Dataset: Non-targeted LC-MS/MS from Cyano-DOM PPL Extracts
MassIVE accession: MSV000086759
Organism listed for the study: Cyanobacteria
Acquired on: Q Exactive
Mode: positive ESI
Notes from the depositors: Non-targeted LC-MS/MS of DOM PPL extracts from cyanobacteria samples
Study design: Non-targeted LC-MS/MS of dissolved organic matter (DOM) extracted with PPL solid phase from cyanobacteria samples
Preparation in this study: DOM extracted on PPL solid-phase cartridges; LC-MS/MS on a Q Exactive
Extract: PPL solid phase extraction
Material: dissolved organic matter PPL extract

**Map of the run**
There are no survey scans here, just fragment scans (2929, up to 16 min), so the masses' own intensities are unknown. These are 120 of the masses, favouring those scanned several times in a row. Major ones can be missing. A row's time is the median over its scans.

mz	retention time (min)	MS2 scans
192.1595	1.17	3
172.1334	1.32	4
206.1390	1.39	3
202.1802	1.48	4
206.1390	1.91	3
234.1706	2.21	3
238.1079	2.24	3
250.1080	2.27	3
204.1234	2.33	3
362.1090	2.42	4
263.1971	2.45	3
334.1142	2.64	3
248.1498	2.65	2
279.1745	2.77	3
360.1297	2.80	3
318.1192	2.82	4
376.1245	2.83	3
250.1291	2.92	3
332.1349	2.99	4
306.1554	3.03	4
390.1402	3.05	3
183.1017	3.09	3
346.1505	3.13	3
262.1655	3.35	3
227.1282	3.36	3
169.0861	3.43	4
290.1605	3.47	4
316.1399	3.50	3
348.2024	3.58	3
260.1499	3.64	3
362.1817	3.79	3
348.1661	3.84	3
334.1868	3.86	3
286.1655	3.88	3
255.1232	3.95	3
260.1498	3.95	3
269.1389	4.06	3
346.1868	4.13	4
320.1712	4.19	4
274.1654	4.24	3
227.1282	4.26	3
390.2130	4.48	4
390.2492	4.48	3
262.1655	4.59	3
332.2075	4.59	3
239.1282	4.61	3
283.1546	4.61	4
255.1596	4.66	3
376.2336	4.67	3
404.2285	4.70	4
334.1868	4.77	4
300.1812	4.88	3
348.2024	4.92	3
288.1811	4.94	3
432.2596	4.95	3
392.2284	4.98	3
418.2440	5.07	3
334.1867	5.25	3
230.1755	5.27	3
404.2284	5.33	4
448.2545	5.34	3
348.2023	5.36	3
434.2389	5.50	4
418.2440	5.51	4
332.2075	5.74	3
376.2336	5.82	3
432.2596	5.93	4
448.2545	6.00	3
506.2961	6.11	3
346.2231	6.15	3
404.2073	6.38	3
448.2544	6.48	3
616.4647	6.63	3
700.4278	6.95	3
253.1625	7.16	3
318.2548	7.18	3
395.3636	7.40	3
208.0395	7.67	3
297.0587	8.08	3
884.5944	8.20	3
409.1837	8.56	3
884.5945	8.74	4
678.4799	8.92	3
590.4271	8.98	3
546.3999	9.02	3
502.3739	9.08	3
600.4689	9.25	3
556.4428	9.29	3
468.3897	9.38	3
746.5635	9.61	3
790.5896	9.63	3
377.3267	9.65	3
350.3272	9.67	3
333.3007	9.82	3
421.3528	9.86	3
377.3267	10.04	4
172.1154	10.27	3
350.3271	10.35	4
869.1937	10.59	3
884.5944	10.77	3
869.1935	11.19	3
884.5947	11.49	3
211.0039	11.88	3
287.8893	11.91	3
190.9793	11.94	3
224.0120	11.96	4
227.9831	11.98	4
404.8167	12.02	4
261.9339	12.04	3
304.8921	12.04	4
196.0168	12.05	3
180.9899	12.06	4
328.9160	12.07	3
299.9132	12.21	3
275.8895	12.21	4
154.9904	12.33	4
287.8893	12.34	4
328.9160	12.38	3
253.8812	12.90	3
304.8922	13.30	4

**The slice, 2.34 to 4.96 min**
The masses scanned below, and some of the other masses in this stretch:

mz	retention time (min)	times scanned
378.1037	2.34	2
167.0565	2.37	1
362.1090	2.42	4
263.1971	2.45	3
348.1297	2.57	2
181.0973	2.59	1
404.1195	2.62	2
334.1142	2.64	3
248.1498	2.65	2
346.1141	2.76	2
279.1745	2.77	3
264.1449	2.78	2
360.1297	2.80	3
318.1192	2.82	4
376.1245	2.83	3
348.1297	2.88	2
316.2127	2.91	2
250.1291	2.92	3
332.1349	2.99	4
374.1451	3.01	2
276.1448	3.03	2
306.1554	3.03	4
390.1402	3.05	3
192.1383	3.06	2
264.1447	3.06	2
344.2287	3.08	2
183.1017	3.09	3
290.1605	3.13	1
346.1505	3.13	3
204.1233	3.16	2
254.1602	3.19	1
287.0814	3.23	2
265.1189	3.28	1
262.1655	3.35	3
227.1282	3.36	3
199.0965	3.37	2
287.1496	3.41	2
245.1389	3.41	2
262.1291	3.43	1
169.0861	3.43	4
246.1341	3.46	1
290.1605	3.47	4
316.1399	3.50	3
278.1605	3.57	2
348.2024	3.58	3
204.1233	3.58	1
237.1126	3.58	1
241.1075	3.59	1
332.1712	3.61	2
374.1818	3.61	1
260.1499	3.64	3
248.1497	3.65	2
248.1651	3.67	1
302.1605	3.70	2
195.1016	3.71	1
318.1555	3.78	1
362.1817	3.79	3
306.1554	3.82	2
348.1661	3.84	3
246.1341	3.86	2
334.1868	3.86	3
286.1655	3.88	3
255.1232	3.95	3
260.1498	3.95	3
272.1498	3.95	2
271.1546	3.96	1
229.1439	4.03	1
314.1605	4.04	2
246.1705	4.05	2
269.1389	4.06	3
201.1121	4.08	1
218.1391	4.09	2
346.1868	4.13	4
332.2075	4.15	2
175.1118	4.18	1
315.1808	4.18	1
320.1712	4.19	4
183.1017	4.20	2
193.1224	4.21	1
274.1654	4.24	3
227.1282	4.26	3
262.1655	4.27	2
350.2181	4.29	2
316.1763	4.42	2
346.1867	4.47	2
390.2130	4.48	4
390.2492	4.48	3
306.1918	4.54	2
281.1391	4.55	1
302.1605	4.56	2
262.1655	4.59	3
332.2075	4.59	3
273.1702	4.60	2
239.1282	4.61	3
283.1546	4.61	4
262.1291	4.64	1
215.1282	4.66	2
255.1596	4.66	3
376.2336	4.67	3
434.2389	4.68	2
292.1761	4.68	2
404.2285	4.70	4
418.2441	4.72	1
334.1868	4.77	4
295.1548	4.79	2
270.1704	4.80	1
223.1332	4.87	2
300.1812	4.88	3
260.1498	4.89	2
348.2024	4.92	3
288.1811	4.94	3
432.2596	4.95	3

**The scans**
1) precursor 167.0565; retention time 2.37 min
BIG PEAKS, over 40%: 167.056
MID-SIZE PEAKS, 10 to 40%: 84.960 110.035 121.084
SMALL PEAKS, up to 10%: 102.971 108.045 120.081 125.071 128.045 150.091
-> Ion formula probably C6H7N4O2+.

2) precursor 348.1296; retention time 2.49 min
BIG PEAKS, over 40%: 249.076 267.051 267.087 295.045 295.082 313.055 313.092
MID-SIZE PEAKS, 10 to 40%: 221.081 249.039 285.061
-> Ion formula probably C15H18N5O5+. Confidence 0.56.
Fragment ions: 313.092 C15H13N4O4+; 295.082 C15H11N4O3+; 267.087 C14H11N4O2+; 267.051 C13H7N4O3+; 249.039 C10H7N3O5+•; 221.081 C12H13O4+

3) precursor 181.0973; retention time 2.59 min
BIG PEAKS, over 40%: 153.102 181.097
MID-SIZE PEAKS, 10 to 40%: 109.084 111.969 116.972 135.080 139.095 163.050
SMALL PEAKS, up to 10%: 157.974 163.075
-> Composition C9H13N2O2+; not identified further.

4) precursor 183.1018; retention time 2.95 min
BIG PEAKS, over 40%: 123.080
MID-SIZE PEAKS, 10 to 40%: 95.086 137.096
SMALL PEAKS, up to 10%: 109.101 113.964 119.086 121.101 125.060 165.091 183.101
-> Composition C10H15O3+; not identified further. Confidence 1.00.
Fragment ions: 183.101 C10H15O3+ precursor; 165.091 C10H13O2+; 137.096 C9H13O+; 123.080 C8H11O+; 119.086 C9H11+; 95.086 C7H11+

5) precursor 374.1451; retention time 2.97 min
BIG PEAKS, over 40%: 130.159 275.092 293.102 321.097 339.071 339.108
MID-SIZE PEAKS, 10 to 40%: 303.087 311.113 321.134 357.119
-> Composition C16H24NO9+; not identified further. Confidence 1.00.
Fragment ions: 357.119 C16H21O9+; 339.108 C16H19O8+; 321.097 C16H17O7+; 311.113 C15H19O7+; 303.087 C16H15O6+; 293.102 C15H17O6+; 275.092 C15H15O5+

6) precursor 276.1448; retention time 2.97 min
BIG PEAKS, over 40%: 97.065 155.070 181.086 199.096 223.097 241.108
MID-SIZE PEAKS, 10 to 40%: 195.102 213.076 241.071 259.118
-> Composition C12H22NO6+; not identified further. Confidence 1.00.
Fragment ions: 259.118 C12H19O6+; 241.108 C12H17O5+; 223.097 C12H15O4+; 213.076 C10H13O5+; 199.096 C10H15O4+; 195.102 C11H15O3+; 181.086 C10H13O3+; 155.070 C8H11O3+; 97.065 C6H9O+

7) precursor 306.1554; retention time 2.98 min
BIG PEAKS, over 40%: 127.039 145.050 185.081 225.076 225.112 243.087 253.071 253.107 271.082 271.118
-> Likely formula C13H20O7 ([M+NH4]+, ion C13H24NO7+). Confidence 0.90.
Fragment ions: 271.118 C13H19O6+; 253.107 C13H17O5+; 243.087 C11H15O6+; 225.112 C12H17O4+; 225.076 C11H13O5+; 185.081 C9H13O4+; 145.050 C6H9O4+; 127.039 C6H7O3+

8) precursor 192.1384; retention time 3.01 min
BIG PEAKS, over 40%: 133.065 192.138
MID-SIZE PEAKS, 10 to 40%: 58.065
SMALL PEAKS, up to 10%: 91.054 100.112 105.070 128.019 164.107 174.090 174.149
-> Composition C12H18NO+; not identified further. Confidence 0.91.
Fragment ions: 192.138 C12H18NO+ precursor; 133.065 C9H9O+; 105.070 C8H9+; 100.112 C6H14N+; 91.054 C7H7+; 58.065 C3H8N+

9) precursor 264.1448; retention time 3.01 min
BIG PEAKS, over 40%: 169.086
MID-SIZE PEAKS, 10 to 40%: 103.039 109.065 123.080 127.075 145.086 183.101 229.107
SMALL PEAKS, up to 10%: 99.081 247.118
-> Composition C11H22NO6+; not identified further. Confidence 0.99.
Fragment ions: 247.118 C11H19O6+; 229.107 C11H17O5+; 183.101 C10H15O3+; 169.086 C9H13O3+; 145.086 C7H13O3+; 127.075 C7H11O2+; 123.080 C8H11O+; 109.065 C7H9O+; 103.039 C4H7O3+; 99.081 C6H11O+

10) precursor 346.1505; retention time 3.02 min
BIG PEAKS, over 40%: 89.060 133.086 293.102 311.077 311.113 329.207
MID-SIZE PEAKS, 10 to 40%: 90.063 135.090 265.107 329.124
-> Composition C15H24NO8+; not identified further. Confidence 1.00.
Fragment ions: 329.124 C15H21O8+; 311.113 C15H19O7+; 293.102 C15H17O6+; 265.107 C14H17O5+; 133.086 C6H13O3+; 89.060 C4H9O2+

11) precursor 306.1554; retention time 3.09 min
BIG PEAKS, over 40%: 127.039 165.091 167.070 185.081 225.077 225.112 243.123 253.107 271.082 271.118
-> Likely formula C13H20O7 ([M+NH4]+, ion C13H24NO7+). Confidence 0.90.
Fragment ions: 271.118 C13H19O6+; 253.107 C13H17O5+; 243.123 C12H19O5+; 225.112 C12H17O4+; 225.077 C11H13O5+; 185.081 C9H13O4+; 167.070 C9H11O3+; 165.091 C10H13O2+; 127.039 C6H7O3+

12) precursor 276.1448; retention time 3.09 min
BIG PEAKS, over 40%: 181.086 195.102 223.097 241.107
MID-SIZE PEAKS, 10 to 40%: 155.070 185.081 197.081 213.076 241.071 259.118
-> Composition C12H22NO6+; not identified further. Confidence 1.00.
Fragment ions: 259.118 C12H19O6+; 241.107 C12H17O5+; 223.097 C12H15O4+; 213.076 C10H13O5+; 197.081 C10H13O4+; 195.102 C11H15O3+; 185.081 C9H13O4+; 181.086 C10H13O3+; 155.070 C8H11O3+

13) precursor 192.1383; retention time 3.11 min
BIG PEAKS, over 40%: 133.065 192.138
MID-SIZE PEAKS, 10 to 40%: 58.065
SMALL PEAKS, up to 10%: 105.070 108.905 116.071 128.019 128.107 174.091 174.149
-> Composition C12H18NO+; not identified further. Confidence 0.91.
Fragment ions: 192.138 C12H18NO+ precursor; 133.065 C9H9O+; 105.070 C8H9+; 58.065 C3H8N+

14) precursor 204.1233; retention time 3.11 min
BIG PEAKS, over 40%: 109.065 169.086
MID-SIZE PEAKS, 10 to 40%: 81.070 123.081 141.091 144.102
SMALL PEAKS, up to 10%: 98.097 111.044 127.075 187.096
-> Composition C9H18NO4+; not identified further. Confidence 1.00. Likely class: Lactones.
Fragment ions: 187.096 C9H15O4+; 169.086 C9H13O3+; 141.091 C8H13O2+; 127.075 C7H11O2+; 123.081 C8H11O+; 111.044 C6H7O2+; 109.065 C7H9O+; 81.070 C6H9+

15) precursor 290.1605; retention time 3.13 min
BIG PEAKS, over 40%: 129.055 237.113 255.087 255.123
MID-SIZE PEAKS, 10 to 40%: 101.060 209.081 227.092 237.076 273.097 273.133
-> Composition C13H24NO6+; not identified further. Confidence 0.97.
Fragment ions: 273.133 C13H21O6+; 255.123 C13H19O5+; 237.113 C13H17O4+; 227.092 C11H15O5+; 209.081 C11H13O4+; 129.055 C6H9O3+; 101.060 C5H9O2+

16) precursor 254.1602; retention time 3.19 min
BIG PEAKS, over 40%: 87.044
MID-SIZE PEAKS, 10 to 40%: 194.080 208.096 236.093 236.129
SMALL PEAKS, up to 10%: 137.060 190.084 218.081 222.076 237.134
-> Ion formula probably C10H24NO6+. Confidence 0.57.
Fragment ions: 137.060 C8H9O2+; 87.044 C4H7O2+

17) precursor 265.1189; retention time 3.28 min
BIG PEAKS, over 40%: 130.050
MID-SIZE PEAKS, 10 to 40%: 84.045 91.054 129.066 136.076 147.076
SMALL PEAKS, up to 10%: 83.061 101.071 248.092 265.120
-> Level 2: Phenylacetylglutamine | C13H16N2O4 | [M+H]+ | c1ccc(CC(O)=NC(CCC(=N)O)C(=O)O)cc1.
Fragment ions: 265.120 C13H17N2O4+ precursor; 248.092 C13H14NO4+; 147.076 C5H11N2O3+; 136.076 C8H10NO+ (*N=C(O)Cc1ccccc1); 130.050 C5H8NO3+ (*C(CCC(=N)O)C(=O)O); 129.066 C5H9N2O2+; 101.071 C4H9N2O+; 91.054 C7H7+ benzyl/tropylium; 84.045 C4H6NO+; 83.061 C4H7N2+

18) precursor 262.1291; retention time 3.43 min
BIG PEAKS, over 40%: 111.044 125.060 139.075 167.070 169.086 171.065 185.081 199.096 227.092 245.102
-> Composition C11H20NO6+; not identified further. Confidence 1.00.
Fragment ions: 245.102 C11H17O6+; 227.092 C11H15O5+; 199.096 C10H15O4+; 185.081 C9H13O4+; 171.065 C8H11O4+; 169.086 C9H13O3+; 167.070 C9H11O3+; 139.075 C8H11O2+; 125.060 C7H9O2+; 111.044 C6H7O2+

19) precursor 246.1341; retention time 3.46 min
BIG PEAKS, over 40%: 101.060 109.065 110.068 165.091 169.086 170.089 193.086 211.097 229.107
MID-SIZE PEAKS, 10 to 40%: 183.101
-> Ion formula probably C11H20NO5+. Confidence 0.81.
Fragment ions: 229.107 C11H17O5+; 211.097 C11H15O4+; 193.086 C11H13O3+; 183.101 C10H15O3+; 169.086 C9H13O3+; 165.091 C10H13O2+; 109.065 C7H9O+; 101.060 C5H9O2+

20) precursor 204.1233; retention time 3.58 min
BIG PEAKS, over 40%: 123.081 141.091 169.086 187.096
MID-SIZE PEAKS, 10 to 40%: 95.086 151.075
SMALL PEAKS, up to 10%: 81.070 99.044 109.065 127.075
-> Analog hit: gamma-Octanolactone | CCCCC1CCC(=O)O1 | [M+NH4]+ | delta +43.9898 | +CO2. Formula C9H14O4, [M+NH4]+. The link is tentative.
Fragment ions: 187.096 C9H15O4+; 169.086 C9H13O3+; 151.075 C9H11O2+; 141.091 C8H13O2+; 127.075 C7H11O2+; 99.044 C5H7O2+; 81.070 C6H9+

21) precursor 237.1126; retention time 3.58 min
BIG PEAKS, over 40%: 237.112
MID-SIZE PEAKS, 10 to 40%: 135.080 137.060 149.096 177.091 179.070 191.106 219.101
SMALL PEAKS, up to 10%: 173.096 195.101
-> Composition C13H17O4+; not identified further. Confidence 1.00.
Fragment ions: 237.112 C13H17O4+ precursor; 219.101 C13H15O3+; 195.101 C11H15O3+; 191.106 C12H15O2+; 179.070 C10H11O3+; 177.091 C11H13O2+; 173.096 C12H13O+; 149.096 C10H13O+; 137.060 C8H9O2+; 135.080 C9H11O+

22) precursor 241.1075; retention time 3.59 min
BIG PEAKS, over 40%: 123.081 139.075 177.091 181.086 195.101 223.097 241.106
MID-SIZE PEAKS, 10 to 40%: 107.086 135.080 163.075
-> Composition C12H17O5+; not identified further. Confidence 1.00.
Fragment ions: 241.106 C12H17O5+ precursor; 223.097 C12H15O4+; 195.101 C11H15O3+; 181.086 C10H13O3+; 177.091 C11H13O2+; 163.075 C10H11O2+; 139.075 C8H11O2+; 135.080 C9H11O+; 123.081 C8H11O+; 107.086 C8H11+

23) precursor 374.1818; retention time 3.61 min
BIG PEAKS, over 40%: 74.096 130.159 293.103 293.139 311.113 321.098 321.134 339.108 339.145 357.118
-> Composition C17H28NO8+; not identified further. Confidence 0.99.
Fragment ions: 339.145 C17H23O7+; 321.134 C17H21O6+; 311.113 C15H19O7+; 293.139 C16H21O5+; 293.103 C15H17O6+

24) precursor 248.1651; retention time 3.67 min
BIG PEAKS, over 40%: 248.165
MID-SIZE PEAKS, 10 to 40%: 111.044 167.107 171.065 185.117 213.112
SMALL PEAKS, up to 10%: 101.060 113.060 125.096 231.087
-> Ion formula probably C15H22NO2+. Confidence 0.52.
Fragment ions: 248.165 C15H22NO2+ precursor; 167.107 C10H15O2+; 125.096 C8H13O+; 113.060 C6H9O2+; 111.044 C6H7O2+; 101.060 C5H9O2+

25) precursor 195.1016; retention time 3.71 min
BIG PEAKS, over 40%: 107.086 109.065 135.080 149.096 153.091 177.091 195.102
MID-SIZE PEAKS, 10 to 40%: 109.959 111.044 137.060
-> Composition C11H15O3+; not identified further. Confidence 1.00.
Fragment ions: 195.102 C11H15O3+ precursor; 177.091 C11H13O2+; 153.091 C9H13O2+; 149.096 C10H13O+; 137.060 C8H9O2+; 135.080 C9H11O+; 111.044 C6H7O2+; 109.065 C7H9O+; 107.086 C8H11+

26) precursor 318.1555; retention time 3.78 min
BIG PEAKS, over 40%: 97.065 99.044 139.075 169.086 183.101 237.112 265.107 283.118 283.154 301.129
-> Likely formula C14H20O7 ([M+NH4]+, ion C14H24NO7+). Confidence 0.99.
Fragment ions: 301.129 C14H21O7+; 283.118 C14H19O6+; 265.107 C14H17O5+; 237.112 C13H17O4+; 183.101 C10H15O3+; 169.086 C9H13O3+; 139.075 C8H11O2+; 99.044 C5H7O2+; 97.065 C6H9O+

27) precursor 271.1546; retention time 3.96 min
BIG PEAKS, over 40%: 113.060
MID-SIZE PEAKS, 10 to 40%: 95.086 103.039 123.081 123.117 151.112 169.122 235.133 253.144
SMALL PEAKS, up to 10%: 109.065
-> Composition C14H23O5+; not identified further. Confidence 1.00.
Fragment ions: 253.144 C14H21O4+; 235.133 C14H19O3+; 169.122 C10H17O2+; 151.112 C10H15O+; 123.117 C9H15+; 123.081 C8H11O+; 113.060 C6H9O2+; 109.065 C7H9O+; 103.039 C4H7O3+; 95.086 C7H11+

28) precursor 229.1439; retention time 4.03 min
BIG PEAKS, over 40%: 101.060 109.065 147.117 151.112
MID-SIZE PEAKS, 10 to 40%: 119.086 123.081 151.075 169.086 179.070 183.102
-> Likely formula C12H20O4 ([M+H]+, ion C12H21O4+). Confidence 0.94.
Fragment ions: 183.102 C10H15O3+; 169.086 C9H13O3+; 151.112 C10H15O+; 151.075 C9H11O2+; 147.117 C11H15+; 123.081 C8H11O+; 119.086 C9H11+; 109.065 C7H9O+; 101.060 C5H9O2+

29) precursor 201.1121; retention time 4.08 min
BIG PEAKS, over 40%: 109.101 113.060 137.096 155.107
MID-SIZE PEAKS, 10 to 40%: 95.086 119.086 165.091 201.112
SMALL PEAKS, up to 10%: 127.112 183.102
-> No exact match. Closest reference: Sebacic acid, O=C(O)CCCCCCCCC(=O)O ([M+H-H2O]+ 185.1172), shifted by +15.9949 (+O). That gives C10H17O4+. The scaffold is a hypothesis.
Fragment ions: 201.112 C10H17O4+ precursor; 183.102 C10H15O3+; 165.091 C10H13O2+; 155.107 C9H15O2+; 137.096 C9H13O+; 127.112 C8H15O+; 119.086 C9H11+; 113.060 C6H9O2+; 95.086 C7H11+

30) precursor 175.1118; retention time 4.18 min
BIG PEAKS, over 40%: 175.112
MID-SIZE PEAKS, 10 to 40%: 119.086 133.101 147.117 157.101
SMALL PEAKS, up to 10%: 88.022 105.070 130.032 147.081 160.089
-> Composition C12H15O+; not identified further. Confidence 1.00.
Fragment ions: 175.112 C12H15O+ precursor; 160.089 C11H12O+•; 157.101 C12H13+; 147.117 C11H15+; 147.081 C10H11O+; 133.101 C10H13+; 119.086 C9H11+; 105.070 C8H9+

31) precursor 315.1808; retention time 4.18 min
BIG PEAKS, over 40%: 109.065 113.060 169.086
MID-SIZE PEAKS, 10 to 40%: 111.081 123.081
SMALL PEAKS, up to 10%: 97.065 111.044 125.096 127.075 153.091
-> Composition C16H27O6+; not identified further. Confidence 0.91.
Fragment ions: 169.086 C9H13O3+; 153.091 C9H13O2+; 127.075 C7H11O2+; 125.096 C8H13O+; 123.081 C8H11O+; 113.060 C6H9O2+; 111.081 C7H11O+; 111.044 C6H7O2+; 109.065 C7H9O+; 97.065 C6H9O+

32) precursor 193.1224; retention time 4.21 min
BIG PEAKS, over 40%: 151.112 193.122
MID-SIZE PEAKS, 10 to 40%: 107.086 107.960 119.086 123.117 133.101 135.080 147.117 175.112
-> Composition C12H17O2+; not identified further. Confidence 1.00.
Fragment ions: 193.122 C12H17O2+ precursor; 175.112 C12H15O+; 151.112 C10H15O+; 147.117 C11H15+; 135.080 C9H11O+; 133.101 C10H13+; 123.117 C9H15+; 119.086 C9H11+; 107.086 C8H11+

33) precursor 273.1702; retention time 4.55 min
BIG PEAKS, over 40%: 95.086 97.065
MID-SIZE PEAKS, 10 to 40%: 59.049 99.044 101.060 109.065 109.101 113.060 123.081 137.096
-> Likely formula C14H24O5 ([M+H]+, ion C14H25O5+). Confidence 0.86.
Fragment ions: 137.096 C9H13O+; 123.081 C8H11O+; 113.060 C6H9O2+; 109.101 C8H13+; 109.065 C7H9O+; 101.060 C5H9O2+; 99.044 C5H7O2+; 97.065 C6H9O+; 95.086 C7H11+; 59.049 C3H7O+

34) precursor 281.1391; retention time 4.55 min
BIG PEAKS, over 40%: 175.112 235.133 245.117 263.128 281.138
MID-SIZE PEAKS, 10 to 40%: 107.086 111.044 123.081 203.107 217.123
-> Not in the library, but it fragments like Burrodin (C=C1C(=O)OC2CC(C)C3C(O)CC(=O)C3(C)CC12) offset by +15.9949 = +O. That gives C15H20O5 ([M+H]+). The scaffold is a hypothesis.
Fragment ions: 281.138 C15H21O5+ precursor; 263.128 C15H19O4+; 245.117 C15H17O3+; 235.133 C14H19O3+; 217.123 C14H17O2+; 203.107 C13H15O2+; 175.112 C12H15O+; 123.081 C8H11O+; 111.044 C6H7O2+; 107.086 C8H11+

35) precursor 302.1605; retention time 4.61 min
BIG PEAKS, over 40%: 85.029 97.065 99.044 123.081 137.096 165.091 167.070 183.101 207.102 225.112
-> acylcarnitine; CAR 7:2;O2; C14H23NO6; [M+H]+. The places of the oxygens and of any double bond are not determined.
Fragment ions: 225.112 C12H17O4+; 207.102 C12H15O3+; 183.101 C10H15O3+; 167.070 C9H11O3+; 165.091 C10H13O2+; 137.096 C9H13O+; 123.081 C8H11O+; 99.044 C5H7O2+; 97.065 C6H9O+; 85.029 C4H5O2+

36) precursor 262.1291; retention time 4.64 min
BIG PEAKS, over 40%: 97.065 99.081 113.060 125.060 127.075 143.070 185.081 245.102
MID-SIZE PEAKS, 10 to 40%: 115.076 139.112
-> Composition C11H20NO6+; not identified further. Confidence 1.00.
Fragment ions: 245.102 C11H17O6+; 185.081 C9H13O4+; 143.070 C7H11O3+; 139.112 C9H15O+; 127.075 C7H11O2+; 125.060 C7H9O2+; 115.076 C6H11O2+; 113.060 C6H9O2+; 99.081 C6H11O+; 97.065 C6H9O+

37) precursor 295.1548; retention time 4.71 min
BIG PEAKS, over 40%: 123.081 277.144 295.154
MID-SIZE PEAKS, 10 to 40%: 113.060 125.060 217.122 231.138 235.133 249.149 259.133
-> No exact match. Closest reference: artemisinin, CC1CCC2C(C)C(=O)OC3OC4(C)CCC1C32OO4 ([M+H-H2O]+ 265.1434), shifted by +30.0106 (+CH2O). That gives C16H23O5+. The scaffold is a hypothesis.
Fragment ions: 295.154 C16H23O5+ precursor; 277.144 C16H21O4+; 259.133 C16H19O3+; 249.149 C15H21O3+; 235.133 C14H19O3+; 231.138 C15H19O2+; 217.122 C14H17O2+; 125.060 C7H9O2+; 123.081 C8H11O+

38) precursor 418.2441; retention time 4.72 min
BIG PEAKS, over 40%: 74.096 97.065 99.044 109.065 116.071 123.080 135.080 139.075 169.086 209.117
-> Ion formula probably C20H36NO8+. Confidence 0.80.
Fragment ions: 209.117 C12H17O3+; 169.086 C9H13O3+; 139.075 C8H11O2+; 135.080 C9H11O+; 123.080 C8H11O+; 109.065 C7H9O+; 99.044 C5H7O2+; 97.065 C6H9O+

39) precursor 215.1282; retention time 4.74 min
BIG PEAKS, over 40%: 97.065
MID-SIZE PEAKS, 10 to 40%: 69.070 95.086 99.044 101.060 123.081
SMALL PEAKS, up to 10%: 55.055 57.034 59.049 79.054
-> Likely formula C11H18O4 ([M+H]+, ion C11H19O4+). Confidence 0.95.
Fragment ions: 123.081 C8H11O+; 101.060 C5H9O2+; 99.044 C5H7O2+; 97.065 C6H9O+; 95.086 C7H11+; 79.054 C6H7+; 69.070 C5H9+; 59.049 C3H7O+; 57.034 C3H5O+; 55.055 C4H7+

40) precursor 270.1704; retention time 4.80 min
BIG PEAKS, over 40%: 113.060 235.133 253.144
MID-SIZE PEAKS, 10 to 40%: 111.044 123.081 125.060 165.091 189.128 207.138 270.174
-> Composition C14H24NO4+; not identified further. Confidence 1.00.
Fragment ions: 253.144 C14H21O4+; 235.133 C14H19O3+; 207.138 C13H19O2+; 189.128 C13H17O+; 165.091 C10H13O2+; 125.060 C7H9O2+; 123.081 C8H11O+; 113.060 C6H9O2+; 111.044 C6H7O2+

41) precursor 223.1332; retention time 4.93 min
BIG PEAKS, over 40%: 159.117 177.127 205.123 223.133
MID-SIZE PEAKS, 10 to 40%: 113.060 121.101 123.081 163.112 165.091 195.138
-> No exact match. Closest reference: 1,2-Dihydro-alpha-santonin, CC1=C2C3OC(=O)C(C)C3CCC2(C)CCC1=O ([M+H]+ 249.1485), shifted by -26.0157 (-C2H2). Ion C13H19O3+, neutral C13H18O3. The scaffold is a hypothesis.
Fragment ions: 223.133 C13H19O3+ precursor; 205.123 C13H17O2+; 195.138 C12H19O2+; 177.127 C12H17O+; 165.091 C10H13O2+; 163.112 C11H15O+; 159.117 C12H15+; 123.081 C8H11O+; 121.101 C9H13+

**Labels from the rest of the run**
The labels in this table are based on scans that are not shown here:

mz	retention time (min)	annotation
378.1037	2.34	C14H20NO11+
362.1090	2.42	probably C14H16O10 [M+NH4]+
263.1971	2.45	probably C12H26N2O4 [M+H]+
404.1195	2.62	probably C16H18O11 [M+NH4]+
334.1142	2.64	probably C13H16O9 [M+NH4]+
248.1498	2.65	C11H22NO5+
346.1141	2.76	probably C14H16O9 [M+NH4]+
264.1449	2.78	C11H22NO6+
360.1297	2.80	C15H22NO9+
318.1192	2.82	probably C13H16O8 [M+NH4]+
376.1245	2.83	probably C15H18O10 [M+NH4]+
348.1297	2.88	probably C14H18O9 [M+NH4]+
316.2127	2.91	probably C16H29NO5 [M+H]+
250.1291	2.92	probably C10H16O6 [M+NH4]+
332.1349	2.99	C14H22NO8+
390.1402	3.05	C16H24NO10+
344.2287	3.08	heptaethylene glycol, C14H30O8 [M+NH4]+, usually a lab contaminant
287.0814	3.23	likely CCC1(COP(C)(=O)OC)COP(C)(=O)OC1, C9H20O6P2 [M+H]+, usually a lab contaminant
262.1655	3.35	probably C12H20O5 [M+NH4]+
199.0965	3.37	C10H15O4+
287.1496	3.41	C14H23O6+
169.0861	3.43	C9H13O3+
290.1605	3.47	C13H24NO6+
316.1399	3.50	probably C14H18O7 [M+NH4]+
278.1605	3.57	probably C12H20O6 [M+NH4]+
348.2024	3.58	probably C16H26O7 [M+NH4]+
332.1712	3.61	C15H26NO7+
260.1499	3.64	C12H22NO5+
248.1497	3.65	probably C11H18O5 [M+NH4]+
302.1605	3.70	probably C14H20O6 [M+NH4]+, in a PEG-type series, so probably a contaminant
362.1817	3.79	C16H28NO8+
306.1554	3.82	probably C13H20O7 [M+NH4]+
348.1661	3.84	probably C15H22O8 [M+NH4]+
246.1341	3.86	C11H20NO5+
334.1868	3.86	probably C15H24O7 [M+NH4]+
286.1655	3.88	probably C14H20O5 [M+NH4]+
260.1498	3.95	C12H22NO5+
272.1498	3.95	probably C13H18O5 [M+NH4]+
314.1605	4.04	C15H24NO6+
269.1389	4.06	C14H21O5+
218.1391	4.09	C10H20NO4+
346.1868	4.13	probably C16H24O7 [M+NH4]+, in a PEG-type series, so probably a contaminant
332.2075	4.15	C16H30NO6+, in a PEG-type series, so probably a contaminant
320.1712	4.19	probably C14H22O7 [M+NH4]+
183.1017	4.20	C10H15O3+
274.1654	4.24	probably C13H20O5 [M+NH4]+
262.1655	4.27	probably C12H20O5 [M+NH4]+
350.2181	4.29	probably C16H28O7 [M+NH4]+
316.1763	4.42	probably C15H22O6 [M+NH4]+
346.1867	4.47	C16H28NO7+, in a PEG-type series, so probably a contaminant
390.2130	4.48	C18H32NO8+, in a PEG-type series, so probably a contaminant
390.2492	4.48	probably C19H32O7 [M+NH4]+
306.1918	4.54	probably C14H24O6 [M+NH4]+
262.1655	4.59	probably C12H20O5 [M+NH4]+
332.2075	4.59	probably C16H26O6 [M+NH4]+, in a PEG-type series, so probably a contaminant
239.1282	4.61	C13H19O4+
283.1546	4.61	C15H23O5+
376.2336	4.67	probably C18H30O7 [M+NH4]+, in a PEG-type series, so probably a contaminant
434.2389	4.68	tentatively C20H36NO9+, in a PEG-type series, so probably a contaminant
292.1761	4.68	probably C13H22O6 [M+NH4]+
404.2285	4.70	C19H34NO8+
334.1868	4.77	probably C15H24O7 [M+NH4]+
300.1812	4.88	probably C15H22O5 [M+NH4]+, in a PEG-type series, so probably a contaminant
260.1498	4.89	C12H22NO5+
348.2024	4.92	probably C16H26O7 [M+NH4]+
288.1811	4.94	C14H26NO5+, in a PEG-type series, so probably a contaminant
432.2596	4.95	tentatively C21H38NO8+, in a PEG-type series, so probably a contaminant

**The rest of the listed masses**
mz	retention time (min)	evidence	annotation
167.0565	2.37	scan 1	tentatively C6H7N4O2+
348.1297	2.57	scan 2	tentatively C15H18N5O5+
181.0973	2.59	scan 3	probably C9H13N2O2+
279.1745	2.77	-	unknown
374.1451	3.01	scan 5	C16H24NO9+
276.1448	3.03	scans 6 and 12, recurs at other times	C12H22NO6+ (perhaps background, or a peak's tail)
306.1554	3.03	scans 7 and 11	probably C13H20O7 [M+NH4]+
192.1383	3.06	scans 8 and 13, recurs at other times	C12H18NO+ (perhaps background, or a peak's tail)
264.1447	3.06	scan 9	C11H22NO6+
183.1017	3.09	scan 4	C10H15O3+
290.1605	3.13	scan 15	C13H24NO6+
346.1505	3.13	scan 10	C15H24NO8+
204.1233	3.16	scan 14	C9H18NO4+
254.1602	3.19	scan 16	tentatively C10H24NO6+
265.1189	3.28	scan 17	putatively Phenylacetylglutamine, C13H16N2O4 [M+H]+
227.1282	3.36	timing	probably [M+H-H2O]+ of the molecule that gives 262.1655 (C12H20O5)
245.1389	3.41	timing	probably [M+H]+ of the molecule that gives 262.1655 (C12H20O5)
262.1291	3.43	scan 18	C11H20NO6+
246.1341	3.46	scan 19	tentatively C11H20NO5+
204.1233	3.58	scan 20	probably C9H14O4 [M+NH4]+
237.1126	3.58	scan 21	C13H17O4+
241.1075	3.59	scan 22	C12H17O5+
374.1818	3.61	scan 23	C17H28NO8+
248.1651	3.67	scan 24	tentatively C15H22NO2+
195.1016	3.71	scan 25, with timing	probably [M+H-2H2O]+ of the molecule that gives 248.1497 (C11H18O5)
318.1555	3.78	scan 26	probably C14H20O7 [M+NH4]+
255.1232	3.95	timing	probably [M+H]+ of the molecule that gives 272.1498 (C13H18O5)
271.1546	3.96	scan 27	C14H23O5+
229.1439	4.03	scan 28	probably C12H20O4 [M+H]+
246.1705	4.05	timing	probably [M+NH4]+ of the molecule that gives 229.1439 (C12H20O4)
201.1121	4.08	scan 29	C10H17O4+
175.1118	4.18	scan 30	C12H15O+
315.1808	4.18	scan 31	C16H27O6+
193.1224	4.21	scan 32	C12H17O2+
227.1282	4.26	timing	probably [M+H-H2O]+ of the molecule that gives 262.1655 (C12H20O5)
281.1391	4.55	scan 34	probably C15H20O5 [M+H]+
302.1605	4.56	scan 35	CAR 7:2;O2, C14H23NO6 [M+H]+, though it lies in a PEG-type series
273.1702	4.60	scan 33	probably C14H24O5 [M+H]+
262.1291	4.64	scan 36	C11H20NO6+
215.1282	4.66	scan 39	probably C11H18O4 [M+H]+
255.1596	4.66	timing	probably [M+H-H2O]+ of the molecule that gives 273.1702 (C14H24O5)
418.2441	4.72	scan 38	tentatively C20H36NO8+
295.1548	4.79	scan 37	C16H23O5+
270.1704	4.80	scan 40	C14H24NO4+
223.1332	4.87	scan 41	probably C13H18O3 [M+H]+

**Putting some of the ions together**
- At 3.35 min, 3 masses probably come from one molecule, C12H20O5: 262.1655 [M+NH4]+, 245.1389 [M+H]+ and 227.1282 [M+H-H2O]+.
- At 3.65 min, 2 masses probably come from one molecule, C11H18O5: 248.1497 [M+NH4]+ and 195.1016 [M+H-2H2O]+.
- At 3.95 min, 2 masses probably come from one molecule, C13H18O5: 272.1498 [M+NH4]+ and 255.1232 [M+H]+.
- At 4.03 min, 2 masses probably come from one molecule, C12H20O4: 229.1439 [M+H]+ and 246.1705 [M+NH4]+.
- At 4.27 min, 2 masses probably come from one molecule, C12H20O5: 262.1655 [M+NH4]+ and 227.1282 [M+H-H2O]+.
- At 4.60 min, 2 masses probably come from one molecule, C14H24O5: 273.1702 [M+H]+ and 255.1596 [M+H-H2O]+.